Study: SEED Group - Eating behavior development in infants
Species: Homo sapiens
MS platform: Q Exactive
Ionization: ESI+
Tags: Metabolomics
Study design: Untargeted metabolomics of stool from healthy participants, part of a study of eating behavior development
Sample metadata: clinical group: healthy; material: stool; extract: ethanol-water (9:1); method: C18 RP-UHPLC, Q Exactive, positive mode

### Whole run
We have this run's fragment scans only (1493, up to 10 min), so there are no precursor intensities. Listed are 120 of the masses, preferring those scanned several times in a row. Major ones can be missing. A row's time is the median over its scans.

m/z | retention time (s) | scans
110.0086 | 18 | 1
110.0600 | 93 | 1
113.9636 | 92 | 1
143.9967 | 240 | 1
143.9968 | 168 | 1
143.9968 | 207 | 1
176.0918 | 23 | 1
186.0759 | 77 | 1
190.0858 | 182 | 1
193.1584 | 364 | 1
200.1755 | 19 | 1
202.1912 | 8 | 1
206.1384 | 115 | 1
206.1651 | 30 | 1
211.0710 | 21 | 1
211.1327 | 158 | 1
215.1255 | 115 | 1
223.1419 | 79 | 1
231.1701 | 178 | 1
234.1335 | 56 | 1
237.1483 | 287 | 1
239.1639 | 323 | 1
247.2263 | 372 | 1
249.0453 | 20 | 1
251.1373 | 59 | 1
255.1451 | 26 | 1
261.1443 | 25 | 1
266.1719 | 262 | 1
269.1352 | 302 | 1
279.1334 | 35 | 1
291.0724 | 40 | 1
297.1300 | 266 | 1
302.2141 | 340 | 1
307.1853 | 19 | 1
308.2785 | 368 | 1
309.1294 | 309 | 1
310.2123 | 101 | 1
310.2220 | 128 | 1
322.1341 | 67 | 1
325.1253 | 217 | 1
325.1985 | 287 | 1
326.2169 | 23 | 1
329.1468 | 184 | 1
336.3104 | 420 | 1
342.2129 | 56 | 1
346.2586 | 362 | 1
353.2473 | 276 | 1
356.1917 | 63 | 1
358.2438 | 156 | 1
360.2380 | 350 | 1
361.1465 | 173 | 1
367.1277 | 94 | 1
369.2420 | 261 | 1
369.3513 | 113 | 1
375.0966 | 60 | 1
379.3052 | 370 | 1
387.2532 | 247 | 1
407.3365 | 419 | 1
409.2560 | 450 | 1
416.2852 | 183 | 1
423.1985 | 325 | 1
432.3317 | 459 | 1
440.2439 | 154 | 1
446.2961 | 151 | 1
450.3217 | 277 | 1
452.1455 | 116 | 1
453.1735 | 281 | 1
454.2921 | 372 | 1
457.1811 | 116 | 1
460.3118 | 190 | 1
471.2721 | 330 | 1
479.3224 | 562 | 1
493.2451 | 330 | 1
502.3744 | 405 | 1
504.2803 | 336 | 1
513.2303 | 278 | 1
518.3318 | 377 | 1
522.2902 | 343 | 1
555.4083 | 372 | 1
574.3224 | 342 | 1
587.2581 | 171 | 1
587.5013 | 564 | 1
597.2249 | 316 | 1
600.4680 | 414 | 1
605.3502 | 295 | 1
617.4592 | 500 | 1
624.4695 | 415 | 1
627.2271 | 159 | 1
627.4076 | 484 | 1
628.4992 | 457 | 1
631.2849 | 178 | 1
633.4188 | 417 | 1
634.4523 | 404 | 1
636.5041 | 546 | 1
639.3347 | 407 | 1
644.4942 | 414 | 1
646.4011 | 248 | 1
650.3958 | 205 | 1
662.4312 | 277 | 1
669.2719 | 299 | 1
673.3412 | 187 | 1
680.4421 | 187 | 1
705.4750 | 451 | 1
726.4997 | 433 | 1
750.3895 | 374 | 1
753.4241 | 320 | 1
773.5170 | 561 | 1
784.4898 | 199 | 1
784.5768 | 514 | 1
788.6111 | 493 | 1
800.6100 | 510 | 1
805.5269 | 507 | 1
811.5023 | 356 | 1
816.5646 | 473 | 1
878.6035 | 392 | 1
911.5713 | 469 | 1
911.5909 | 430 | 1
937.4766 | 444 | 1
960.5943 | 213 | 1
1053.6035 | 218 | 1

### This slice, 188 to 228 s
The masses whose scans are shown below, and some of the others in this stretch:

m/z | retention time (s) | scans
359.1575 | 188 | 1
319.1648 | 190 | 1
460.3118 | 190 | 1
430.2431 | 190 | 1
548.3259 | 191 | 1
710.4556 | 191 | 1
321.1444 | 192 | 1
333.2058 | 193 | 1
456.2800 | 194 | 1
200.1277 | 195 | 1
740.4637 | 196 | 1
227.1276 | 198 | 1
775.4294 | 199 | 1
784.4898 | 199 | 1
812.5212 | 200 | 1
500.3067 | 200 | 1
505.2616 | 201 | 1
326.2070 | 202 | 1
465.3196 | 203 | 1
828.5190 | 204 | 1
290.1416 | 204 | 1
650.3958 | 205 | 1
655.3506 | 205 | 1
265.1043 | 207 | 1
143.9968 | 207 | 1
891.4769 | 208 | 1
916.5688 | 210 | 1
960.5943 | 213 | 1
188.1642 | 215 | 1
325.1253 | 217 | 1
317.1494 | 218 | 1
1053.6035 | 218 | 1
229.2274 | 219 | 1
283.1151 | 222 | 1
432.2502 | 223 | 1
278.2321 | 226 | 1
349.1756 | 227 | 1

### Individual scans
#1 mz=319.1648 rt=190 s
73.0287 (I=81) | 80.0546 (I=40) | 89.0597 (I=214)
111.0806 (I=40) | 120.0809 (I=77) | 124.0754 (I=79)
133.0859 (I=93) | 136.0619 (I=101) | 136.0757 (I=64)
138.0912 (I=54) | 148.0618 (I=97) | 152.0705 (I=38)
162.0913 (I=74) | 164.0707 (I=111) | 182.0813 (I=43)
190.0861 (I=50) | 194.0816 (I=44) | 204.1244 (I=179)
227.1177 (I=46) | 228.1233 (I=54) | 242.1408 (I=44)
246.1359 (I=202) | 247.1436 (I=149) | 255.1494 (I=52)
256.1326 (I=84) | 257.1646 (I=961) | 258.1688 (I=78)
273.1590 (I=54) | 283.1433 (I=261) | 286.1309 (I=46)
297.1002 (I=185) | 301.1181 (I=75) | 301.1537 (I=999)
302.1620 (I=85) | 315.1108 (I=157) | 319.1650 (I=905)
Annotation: Ion C17H23N2O4+, likely [M+H]+ of C17H22N2O4; structure open.
Annotated peaks:
- 73.0287 C3H5O2+
- 111.0806 C7H11O+
- 120.0809 C8H10N+
- 124.0754 C7H10NO+
- 136.0757 C8H10NO+
- 138.0912 C8H12NO+
- 162.0913 C10H12NO+
- 164.0707 C9H10NO2+
- 182.0813 C9H12NO3+
- 190.0861 C11H12NO2+
- 194.0816 C10H12NO3+
- 227.1177 C14H15N2O+ loss of C3H8O3
- 228.1233 C11H18NO4+ loss of C6H5N
- 246.1359 C14H18N2O2+•
- 247.1436 C14H19N2O2+ loss of C3H4O2
- 255.1494 C16H19N2O+ loss of CH2O2 + H2O
- 256.1326 C16H18NO2+ loss of CH5NO2
- 257.1646 C16H21N2O+ loss of CH2O3
- 273.1590 C16H21N2O2+ loss of CH2O2
- 283.1433 C17H19N2O2+ loss of 2 H2O
- 301.1537 C17H21N2O3+ loss of H2O
- 319.1650 C17H23N2O4+ (precursor)

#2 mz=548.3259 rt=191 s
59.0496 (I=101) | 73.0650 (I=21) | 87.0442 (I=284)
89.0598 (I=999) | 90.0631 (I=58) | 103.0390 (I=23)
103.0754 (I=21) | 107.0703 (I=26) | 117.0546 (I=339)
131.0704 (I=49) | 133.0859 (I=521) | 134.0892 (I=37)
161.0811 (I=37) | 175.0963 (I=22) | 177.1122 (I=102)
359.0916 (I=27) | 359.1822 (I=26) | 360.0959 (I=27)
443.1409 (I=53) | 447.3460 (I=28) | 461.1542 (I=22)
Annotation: Ion C23H50NO13+, likely [M+NH4]+ of C23H46O13; structure open. Likely class: Carboxylic acids and derivatives.
Ranked candidates for C23H46O13 [M+NH4]+:
- O=C(O)CCOCCOCCOCCOCCOCCOCCOCCOCCOCCOCCO (20%)
- COC(=O)COCCOCCOCCOCCOCCOCCOCCOCCOCCOCCO (12%)
- O=COCCOCCOCCOCCOCCOCCOCCOCCOCCOCCOCCO (in silico) (11%)
- none of these (57%)
Annotated peaks:
- 59.0496 C3H7O+
- 87.0442 C4H7O2+
- 89.0598 C4H9O2+
- 117.0546 C5H9O3+
- 131.0704 C6H11O3+
- 177.1122 C8H17O4+

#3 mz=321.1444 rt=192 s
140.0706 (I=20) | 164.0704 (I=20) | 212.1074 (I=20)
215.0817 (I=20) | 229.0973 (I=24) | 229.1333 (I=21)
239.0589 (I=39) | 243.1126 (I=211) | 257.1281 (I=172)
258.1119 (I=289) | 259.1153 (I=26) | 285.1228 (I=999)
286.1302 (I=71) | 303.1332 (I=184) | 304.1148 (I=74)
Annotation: Ion C16H21N2O5+, likely [M+H]+ of C16H20N2O5; structure open.
Annotated peaks:
- 243.1126 C14H15N2O2+ loss of C2H6O3
- 257.1281 C15H17N2O2+ loss of CH2O2 + H2O
- 258.1119 C15H16NO3+ loss of CH5NO2
- 285.1228 C16H17N2O3+ loss of 2 H2O
- 303.1332 C16H19N2O4+ loss of H2O

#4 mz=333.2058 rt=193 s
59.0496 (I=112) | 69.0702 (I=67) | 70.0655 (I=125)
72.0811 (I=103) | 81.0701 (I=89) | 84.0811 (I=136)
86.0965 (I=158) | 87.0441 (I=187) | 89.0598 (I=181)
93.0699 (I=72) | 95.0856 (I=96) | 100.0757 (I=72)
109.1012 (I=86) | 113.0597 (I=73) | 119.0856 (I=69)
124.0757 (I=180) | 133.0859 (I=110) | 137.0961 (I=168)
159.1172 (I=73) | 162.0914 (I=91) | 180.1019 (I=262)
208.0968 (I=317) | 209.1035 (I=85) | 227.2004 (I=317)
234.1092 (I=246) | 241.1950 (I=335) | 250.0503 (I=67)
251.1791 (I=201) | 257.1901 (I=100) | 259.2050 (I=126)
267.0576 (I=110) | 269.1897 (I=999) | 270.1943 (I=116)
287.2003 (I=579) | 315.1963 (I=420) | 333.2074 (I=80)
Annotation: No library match. No confident formula. Precursor loses H2O to 315.1963, CH2O2 to 287.2003, CH2O2 + H2O to 269.1897, C2H2O3 to 259.2050. Small ions: 159.1172 C12H15+, 137.0961 C9H13O+, 124.0757 C7H10NO+, 119.0856 C9H11+, 113.0597 C6H9O2+, 109.1012 C8H13+, 100.0757 C5H10NO+, 95.0856 C7H11+, 93.0699 C7H9+, 89.0598 C4H9O2+, 87.0441 C4H7O2+, 86.0965 C5H12N+, 84.0811 C5H10N+, 81.0701 C6H9+, 72.0811 C4H10N+, 70.0655 C4H8N+, 69.0702 C5H9+, 59.0496 C3H7O+. Often a marker: 89.0598 (polyethylene glycol unit), 86.0965 (leucine or isoleucine immonium); isomers are possible.

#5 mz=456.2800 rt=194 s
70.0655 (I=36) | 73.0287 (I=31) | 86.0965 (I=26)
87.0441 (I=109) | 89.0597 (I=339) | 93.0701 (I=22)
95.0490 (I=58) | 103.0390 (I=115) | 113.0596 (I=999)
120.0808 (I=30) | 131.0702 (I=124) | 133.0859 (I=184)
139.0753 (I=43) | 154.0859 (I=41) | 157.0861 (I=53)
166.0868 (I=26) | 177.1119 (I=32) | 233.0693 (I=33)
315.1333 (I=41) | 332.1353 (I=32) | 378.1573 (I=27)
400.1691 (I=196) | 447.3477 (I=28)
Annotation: [M+NH4]+ of C20H38O10; best candidate, uncertain: C=C(C)C(=O)OCCOCCOCCOCCOCCOCCOCCOCCO.
Ranked candidates for C20H38O10 [M+NH4]+:
- C=C(C)C(=O)OCCOCCOCCOCCOCCOCCOCCOCCO (60%)
- C#COCCOCCOCCOCCOCCOCCOCCOCCOCCO (4%)
- none of these (36%)
Annotated peaks:
- 87.0441 C4H7O2+
- 89.0597 C4H9O2+
- 95.0490 C6H7O+
- 103.0390 C4H7O3+
- 113.0596 C6H9O2+
- 131.0702 C6H11O3+
- 139.0753 C8H11O2+
- 154.0859 C8H12NO2+
- 157.0861 C8H13O3+

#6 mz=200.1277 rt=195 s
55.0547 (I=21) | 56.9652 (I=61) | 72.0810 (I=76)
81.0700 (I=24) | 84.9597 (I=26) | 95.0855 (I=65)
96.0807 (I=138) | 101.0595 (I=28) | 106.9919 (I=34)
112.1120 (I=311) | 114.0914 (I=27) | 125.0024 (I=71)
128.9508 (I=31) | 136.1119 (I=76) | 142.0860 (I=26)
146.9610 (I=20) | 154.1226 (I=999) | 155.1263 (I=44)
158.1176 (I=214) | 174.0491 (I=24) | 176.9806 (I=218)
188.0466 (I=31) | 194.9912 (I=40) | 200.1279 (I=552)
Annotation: Ion C10H18NO3+, likely [M+H]+ of C10H17NO3; structure open. Likely class: Carboxylic acids and derivatives.
Ranked candidates for C10H17NO3 [M+H]+:
- 3-methyl-2-[[(Z)-4-oxopent-2-en-2-yl]amino]butanoic acid, CC(=O)C=C(C)NC(C(=O)O)C(C)C (45%)
- none of these (55%)
Annotated peaks:
- 72.0810 C4H10N+
- 95.0855 C7H11+
- 96.0807 C6H10N+
- 112.1120 C7H14N+ loss of C3H4O3
- 136.1119 C9H14N+ loss of CH2O2 + H2O
- 154.1226 C9H16NO+ loss of CH2O2
- 158.1176 C8H16NO2+ loss of C2H2O
- 200.1279 C10H18NO3+ (precursor)

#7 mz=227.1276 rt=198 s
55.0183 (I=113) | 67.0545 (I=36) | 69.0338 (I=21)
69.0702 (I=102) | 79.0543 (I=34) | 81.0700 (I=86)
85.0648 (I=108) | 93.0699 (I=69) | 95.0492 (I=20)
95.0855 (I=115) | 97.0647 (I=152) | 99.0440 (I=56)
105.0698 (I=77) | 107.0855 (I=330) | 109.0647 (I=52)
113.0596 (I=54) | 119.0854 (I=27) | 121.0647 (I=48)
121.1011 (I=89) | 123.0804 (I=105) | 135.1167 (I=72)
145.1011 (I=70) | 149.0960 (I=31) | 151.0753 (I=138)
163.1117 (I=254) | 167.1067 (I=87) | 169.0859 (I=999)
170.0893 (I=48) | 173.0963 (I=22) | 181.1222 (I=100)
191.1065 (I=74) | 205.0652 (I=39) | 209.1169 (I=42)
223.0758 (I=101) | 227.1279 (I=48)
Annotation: Composition C12H19O4+; not identified further.
Annotated peaks:
- 55.0183 C3H3O+
- 69.0702 C5H9+
- 81.0700 C6H9+
- 85.0648 C5H9O+
- 93.0699 C7H9+
- 95.0855 C7H11+
- 97.0647 C6H9O+
- 99.0440 C5H7O2+
- 105.0698 C8H9+
- 107.0855 C8H11+
- 109.0647 C7H9O+
- 113.0596 C6H9O2+
- 121.0647 C8H9O+
- 121.1011 C9H13+
- 123.0804 C8H11O+
- 135.1167 C10H15+ loss of C2H4O4
- 145.1011 C11H13+
- 151.0753 C9H11O2+ loss of C3H8O2
- 163.1117 C11H15O+ loss of CH2O2 + H2O
- 167.1067 C10H15O2+ loss of C2H4O2
- 169.0859 C9H13O3+ loss of C3H6O
- 181.1222 C11H17O2+ loss of CH2O2
- 191.1065 C12H15O2+ loss of 2 H2O
- 209.1169 C12H17O3+ loss of H2O
- 227.1279 C12H19O4+ (precursor)

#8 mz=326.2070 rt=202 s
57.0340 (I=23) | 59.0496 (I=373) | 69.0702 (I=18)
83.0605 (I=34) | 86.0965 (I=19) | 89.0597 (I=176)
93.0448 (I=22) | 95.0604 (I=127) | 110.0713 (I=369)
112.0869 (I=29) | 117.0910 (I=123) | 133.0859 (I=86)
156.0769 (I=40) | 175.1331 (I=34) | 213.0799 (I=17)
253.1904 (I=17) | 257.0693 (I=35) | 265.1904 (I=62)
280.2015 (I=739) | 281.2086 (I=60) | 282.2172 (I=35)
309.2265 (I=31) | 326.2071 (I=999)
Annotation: Ion C16H28N3O4+, likely [M+H]+ of C16H27N3O4; structure open. Likely class: Carboxylic acids and derivatives.
Ranked candidates for C16H27N3O4 [M+H]+:
- O=C(CCCCCCCCCO)NC(Cc1cnc[nH]1)C(=O)O (in silico) (19%)
- CCCCCCCCC(O)C(=O)NC(Cc1cnc[nH]1)C(=O)O (in silico) (3%)
- none of these (78%)
Annotated peaks:
- 59.0496 C3H7O+
- 83.0605 C4H7N2+
- 95.0604 C5H7N2+
- 110.0713 C5H8N3+
- 117.0910 C6H13O2+
- 156.0769 C6H10N3O2+
- 175.1331 C9H19O3+
- 265.1904 C15H25N2O2+ loss of CH3NO2
- 280.2015 C15H26N3O2+ loss of CH2O2
- 282.2172 C15H28N3O2+ loss of CO2
- 326.2071 C16H28N3O4+ (precursor)

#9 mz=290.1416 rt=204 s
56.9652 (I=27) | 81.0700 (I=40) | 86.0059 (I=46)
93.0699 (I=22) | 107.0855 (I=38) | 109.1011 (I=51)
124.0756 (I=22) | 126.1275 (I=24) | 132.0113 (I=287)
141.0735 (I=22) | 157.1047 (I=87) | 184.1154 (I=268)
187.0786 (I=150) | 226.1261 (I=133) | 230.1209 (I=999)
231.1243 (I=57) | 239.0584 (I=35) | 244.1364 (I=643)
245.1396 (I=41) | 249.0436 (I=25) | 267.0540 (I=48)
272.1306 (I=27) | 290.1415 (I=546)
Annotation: Ion C13H24NO4S+, likely [M+H]+ of C13H23NO4S; structure open. Likely class: Carboxylic acids and derivatives.
Annotated peaks:
- 86.0059 C3H4NS+
- 109.1011 C8H13+
- 132.0113 C4H6NO2S+
- 157.1047 C9H17S+
- 184.1154 C10H18NS+
- 187.0786 C9H15O2S+
- 226.1261 C12H20NOS+ loss of CH2O2 + H2O
- 230.1209 C11H20NO2S+ loss of C2H4O2
- 244.1364 C12H22NO2S+ loss of CH2O2
- 290.1415 C13H24NO4S+ (precursor)

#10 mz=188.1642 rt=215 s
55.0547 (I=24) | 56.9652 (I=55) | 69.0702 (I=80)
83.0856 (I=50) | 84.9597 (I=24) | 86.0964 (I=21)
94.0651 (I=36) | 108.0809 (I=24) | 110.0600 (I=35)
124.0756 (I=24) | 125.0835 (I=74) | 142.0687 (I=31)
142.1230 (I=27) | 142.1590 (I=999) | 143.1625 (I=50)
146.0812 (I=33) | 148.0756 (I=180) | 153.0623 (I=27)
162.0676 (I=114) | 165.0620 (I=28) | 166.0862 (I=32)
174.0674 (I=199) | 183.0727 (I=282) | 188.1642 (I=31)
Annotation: Ion C10H22NO2+, likely [M+H]+ of C10H21NO2; structure open. Likely class: Carboxylic acids and derivatives.
Ranked candidates for C10H21NO2 [M+H]+:
- 2-Aminodecanoic acid, CCCCCCCCC(N)C(=O)O (10%)
- none of these (90%)
Annotated peaks:
- 69.0702 C5H9+
- 83.0856 C6H11+
- 142.1590 C9H20N+ loss of CH2O2
- 188.1642 C10H22NO2+ (precursor)

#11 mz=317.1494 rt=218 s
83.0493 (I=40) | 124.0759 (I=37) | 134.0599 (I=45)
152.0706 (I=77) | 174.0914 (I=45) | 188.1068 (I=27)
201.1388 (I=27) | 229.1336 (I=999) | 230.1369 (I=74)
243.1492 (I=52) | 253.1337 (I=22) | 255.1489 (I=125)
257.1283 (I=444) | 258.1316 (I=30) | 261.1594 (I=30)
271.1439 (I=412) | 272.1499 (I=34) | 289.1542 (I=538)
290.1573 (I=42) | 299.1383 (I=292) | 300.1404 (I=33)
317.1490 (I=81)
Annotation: Ion C17H21N2O4+, likely [M+H]+ of C17H20N2O4; structure open. Likely class: Tetrapyrroles and derivatives.
Ranked candidates for C17H20N2O4 [M+H]+:
- CCC1=C(C)C(=O)NC1=Cc1[nH]c(C=O)c(CCC(=O)O)c1C (in silico) (11%)
- CCC1=C(C)C(=Cc2[nH]c(C=O)c(CCC(=O)O)c2C)NC1=O (in silico) (5%)
- none of these (84%)
Annotated peaks:
- 83.0493 C5H7O+
- 134.0599 C8H8NO+
- 152.0706 C8H10NO2+
- 174.0914 C11H12NO+
- 229.1336 C14H17N2O+ loss of C3H4O3
- 243.1492 C15H19N2O+ loss of C2H2O3
- 255.1489 C16H19N2O+ loss of CH2O3
- 257.1283 C15H17N2O2+ loss of C2H4O2
- 271.1439 C16H19N2O2+ loss of CH2O2
- 289.1542 C16H21N2O3+ loss of CO
- 299.1383 C17H19N2O3+ loss of H2O
- 317.1490 C17H21N2O4+ (precursor)

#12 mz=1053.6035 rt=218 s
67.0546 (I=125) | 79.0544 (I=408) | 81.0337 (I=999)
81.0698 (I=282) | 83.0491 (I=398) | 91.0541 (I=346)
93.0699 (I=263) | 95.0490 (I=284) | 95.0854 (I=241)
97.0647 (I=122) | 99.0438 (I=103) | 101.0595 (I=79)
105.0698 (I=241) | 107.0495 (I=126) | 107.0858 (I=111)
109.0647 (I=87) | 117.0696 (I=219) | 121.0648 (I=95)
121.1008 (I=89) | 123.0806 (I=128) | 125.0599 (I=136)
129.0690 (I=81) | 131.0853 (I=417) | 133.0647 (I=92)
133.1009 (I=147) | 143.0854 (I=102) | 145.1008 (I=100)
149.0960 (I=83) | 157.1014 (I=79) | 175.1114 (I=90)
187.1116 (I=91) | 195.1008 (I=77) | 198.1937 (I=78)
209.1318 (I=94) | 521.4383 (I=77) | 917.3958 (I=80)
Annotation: [M+Na]+ of C46H94O24; best candidate, uncertain: OCCOCCOCCOCCOCCOCCOCCOCCOCCOCCOCCOCCOCCOCCOCCOCCOCCOCCOCCOCCOCCOCCOCCO. This ion alone may not settle the call.
Annotated peaks:
- 67.0546 C5H7+
- 79.0544 C6H7+
- 81.0337 C5H5O+
- 81.0698 C6H9+
- 83.0491 C5H7O+
- 91.0541 C7H7+
- 93.0699 C7H9+
- 95.0490 C6H7O+
- 95.0854 C7H11+
- 97.0647 C6H9O+
- 99.0438 C5H7O2+
- 101.0595 C5H9O2+
- 105.0698 C8H9+
- 107.0495 C7H7O+
- 107.0858 C8H11+
- 109.0647 C7H9O+
- 117.0696 C9H9+
- 121.0648 C8H9O+
- 121.1008 C9H13+
- 123.0806 C8H11O+
- 125.0599 C7H9O2+
- 129.0690 C10H9+
- 131.0853 C10H11+
- 133.0647 C9H9O+
- 143.0854 C11H11+
- 145.1008 C11H13+
- 149.0960 C10H13O+
- 157.1014 C12H13+
- 175.1114 C12H15O+
- 187.1116 C13H15O+
- 195.1008 C11H15O3+
- 209.1318 C16H17+

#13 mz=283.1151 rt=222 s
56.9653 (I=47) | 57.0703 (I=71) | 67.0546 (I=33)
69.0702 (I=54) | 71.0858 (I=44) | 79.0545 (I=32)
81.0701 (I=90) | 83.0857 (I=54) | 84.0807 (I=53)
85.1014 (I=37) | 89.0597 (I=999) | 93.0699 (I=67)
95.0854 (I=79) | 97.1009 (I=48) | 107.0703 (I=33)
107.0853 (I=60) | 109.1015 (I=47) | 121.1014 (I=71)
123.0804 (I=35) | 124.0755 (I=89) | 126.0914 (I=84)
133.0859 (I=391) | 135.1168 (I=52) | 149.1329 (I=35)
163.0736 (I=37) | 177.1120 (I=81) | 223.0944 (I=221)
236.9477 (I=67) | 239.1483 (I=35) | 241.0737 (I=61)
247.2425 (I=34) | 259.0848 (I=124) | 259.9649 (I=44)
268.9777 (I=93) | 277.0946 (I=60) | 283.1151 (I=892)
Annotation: Ion C12H20NaO6+, likely [M+Na]+ of C12H20O6; structure open.
Annotated peaks:
- 57.0703 C4H9+
- 69.0702 C5H9+
- 71.0858 C5H11+
- 81.0701 C6H9+
- 83.0857 C6H11+
- 89.0597 C4H9O2+
- 93.0699 C7H9+
- 95.0854 C7H11+
- 97.1009 C7H13+
- 107.0853 C8H11+
- 109.1015 C8H13+
- 121.1014 C9H13+
- 135.1168 C10H15+
- 177.1120 C8H17O4+
- 223.0944 C10H16NaO4+ loss of C2H4O2
- 283.1151 C12H20NaO6+ (precursor)

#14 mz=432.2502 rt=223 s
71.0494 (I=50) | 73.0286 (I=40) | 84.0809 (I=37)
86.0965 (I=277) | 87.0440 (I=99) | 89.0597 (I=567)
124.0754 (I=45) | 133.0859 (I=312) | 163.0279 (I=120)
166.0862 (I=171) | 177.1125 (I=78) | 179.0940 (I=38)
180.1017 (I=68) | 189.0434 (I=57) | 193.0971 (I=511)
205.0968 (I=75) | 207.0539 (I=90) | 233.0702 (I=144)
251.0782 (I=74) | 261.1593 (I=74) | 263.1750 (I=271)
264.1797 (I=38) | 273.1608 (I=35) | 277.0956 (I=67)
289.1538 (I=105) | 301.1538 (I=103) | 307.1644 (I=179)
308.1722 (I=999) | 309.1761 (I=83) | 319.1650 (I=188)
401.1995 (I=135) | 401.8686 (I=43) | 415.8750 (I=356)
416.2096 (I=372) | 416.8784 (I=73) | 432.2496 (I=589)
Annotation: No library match. No confident formula. Small ions: 89.0597 C4H9O2+, 87.0440 C4H7O2+, 86.0965 C5H12N+. Often a marker: 89.0597 (polyethylene glycol unit), 86.0965 (leucine or isoleucine immonium); isomers are possible.

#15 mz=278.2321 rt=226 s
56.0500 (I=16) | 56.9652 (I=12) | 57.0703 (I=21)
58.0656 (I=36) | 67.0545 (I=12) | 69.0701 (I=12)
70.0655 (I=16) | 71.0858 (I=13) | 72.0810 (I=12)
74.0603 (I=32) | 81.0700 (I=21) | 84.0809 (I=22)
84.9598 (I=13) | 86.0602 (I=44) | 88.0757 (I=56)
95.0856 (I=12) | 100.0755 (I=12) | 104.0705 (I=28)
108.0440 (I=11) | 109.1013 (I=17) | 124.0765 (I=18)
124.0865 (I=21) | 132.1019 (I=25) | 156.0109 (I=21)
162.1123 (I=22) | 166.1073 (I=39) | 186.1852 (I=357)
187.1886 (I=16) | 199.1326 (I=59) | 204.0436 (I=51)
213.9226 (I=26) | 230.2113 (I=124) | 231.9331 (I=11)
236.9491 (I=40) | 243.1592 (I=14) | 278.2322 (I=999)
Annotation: Ion C14H32NO4+, likely [M+H]+ of C14H31NO4; structure open. Likely class: Organonitrogen compounds.
Ranked candidates for C14H31NO4 [M+H]+:
- CCCCCCCC[N+]([O-])(CCO)CCOCCO (in silico) (18%)
- 3-[2,3-dihydroxypropyl(octyl)amino]propane-1,2-diol, CCCCCCCCN(CC(O)CO)CC(O)CO (4%)
- none of these (78%)
Annotated peaks:
- 56.0500 C3H6N+
- 57.0703 C4H9+
- 58.0656 C3H8N+
- 70.0655 C4H8N+
- 74.0603 C3H8NO+
- 81.0700 C6H9+
- 84.0809 C5H10N+
- 86.0602 C4H8NO+
- 88.0757 C4H10NO+
- 104.0705 C4H10NO2+
- 109.1013 C8H13+
- 124.0765 C7H10NO+
- 132.1019 C6H14NO2+
- 162.1123 C7H16NO3+
- 166.1073 C6H16NO4+
- 186.1852 C11H24NO+ loss of C3H8O3
- 230.2113 C13H28NO2+ loss of CH4O2
- 278.2322 C14H32NO4+ (precursor)

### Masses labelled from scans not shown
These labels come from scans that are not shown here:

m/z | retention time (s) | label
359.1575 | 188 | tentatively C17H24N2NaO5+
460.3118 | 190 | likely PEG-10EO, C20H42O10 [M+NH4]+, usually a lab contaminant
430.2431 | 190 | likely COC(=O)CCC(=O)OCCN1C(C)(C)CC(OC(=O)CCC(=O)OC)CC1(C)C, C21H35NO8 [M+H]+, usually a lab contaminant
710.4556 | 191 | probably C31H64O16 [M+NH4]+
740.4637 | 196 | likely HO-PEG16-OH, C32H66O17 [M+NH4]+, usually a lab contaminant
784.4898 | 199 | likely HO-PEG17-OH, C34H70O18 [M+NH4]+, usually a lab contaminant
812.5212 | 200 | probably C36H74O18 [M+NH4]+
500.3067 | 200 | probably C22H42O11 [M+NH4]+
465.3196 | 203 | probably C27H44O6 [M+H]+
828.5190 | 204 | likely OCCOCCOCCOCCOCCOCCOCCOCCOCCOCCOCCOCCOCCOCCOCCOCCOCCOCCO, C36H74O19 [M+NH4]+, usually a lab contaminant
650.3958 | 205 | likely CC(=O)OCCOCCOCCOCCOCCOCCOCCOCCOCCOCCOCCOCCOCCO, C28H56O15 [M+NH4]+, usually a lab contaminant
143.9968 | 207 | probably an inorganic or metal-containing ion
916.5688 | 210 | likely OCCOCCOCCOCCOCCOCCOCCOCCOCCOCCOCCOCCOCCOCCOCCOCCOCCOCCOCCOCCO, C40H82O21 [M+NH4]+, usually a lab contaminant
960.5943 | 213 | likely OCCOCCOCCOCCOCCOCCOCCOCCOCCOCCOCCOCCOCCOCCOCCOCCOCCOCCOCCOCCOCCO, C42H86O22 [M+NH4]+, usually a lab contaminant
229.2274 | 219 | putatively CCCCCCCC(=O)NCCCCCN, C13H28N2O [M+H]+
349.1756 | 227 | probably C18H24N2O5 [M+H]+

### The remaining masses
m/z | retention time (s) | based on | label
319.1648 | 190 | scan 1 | probably C17H22N2O4 [M+H]+
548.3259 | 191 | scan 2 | probably C23H46O13 [M+NH4]+
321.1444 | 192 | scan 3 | probably C16H20N2O5 [M+H]+
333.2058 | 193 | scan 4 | unlabelled
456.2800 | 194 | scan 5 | tentatively C=C(C)C(=O)OCCOCCOCCOCCOCCOCCOCCOCCO, C20H38O10 [M+NH4]+, usually a lab contaminant
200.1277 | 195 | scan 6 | probably C10H17NO3 [M+H]+
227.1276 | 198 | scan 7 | C12H19O4+
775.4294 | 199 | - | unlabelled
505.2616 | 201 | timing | probably [M+Na]+ of the molecule that gives 500.3067 (C22H42O11)
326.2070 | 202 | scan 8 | probably C16H27N3O4 [M+H]+
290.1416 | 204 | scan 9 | probably C13H23NO4S [M+H]+
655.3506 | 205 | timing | probably [M+Na]+ of the molecule that gives 650.3958 (C28H56O15), usually a lab contaminant
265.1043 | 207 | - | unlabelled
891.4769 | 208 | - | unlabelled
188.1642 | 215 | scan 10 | probably C10H21NO2 [M+H]+
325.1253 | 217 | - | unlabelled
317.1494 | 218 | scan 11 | probably C17H20N2O4 [M+H]+
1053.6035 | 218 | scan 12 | tentatively OCCOCCOCCOCCOCCOCCOCCOCCOCCOCCOCCOCCOCCOCCOCCOCCOCCOCCOCCOCCOCCOCCOCCO, C46H94O24 [M+Na]+, usually a lab contaminant
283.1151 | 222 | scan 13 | probably C12H20O6 [M+Na]+
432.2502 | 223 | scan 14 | unlabelled
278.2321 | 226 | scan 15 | probably C14H31NO4 [M+H]+

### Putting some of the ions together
- At 200 s, 2 masses probably come from one molecule, C22H42O11: 500.3067 [M+NH4]+ and 505.2616 [M+Na]+.
- At 205 s, 2 masses probably come from one molecule, likely CC(=O)OCCOCCOCCOCCOCCOCCOCCOCCOCCOCCOCCOCCOCCO (C28H56O15), usually a lab contaminant: 650.3958 [M+NH4]+ and 655.3506 [M+Na]+.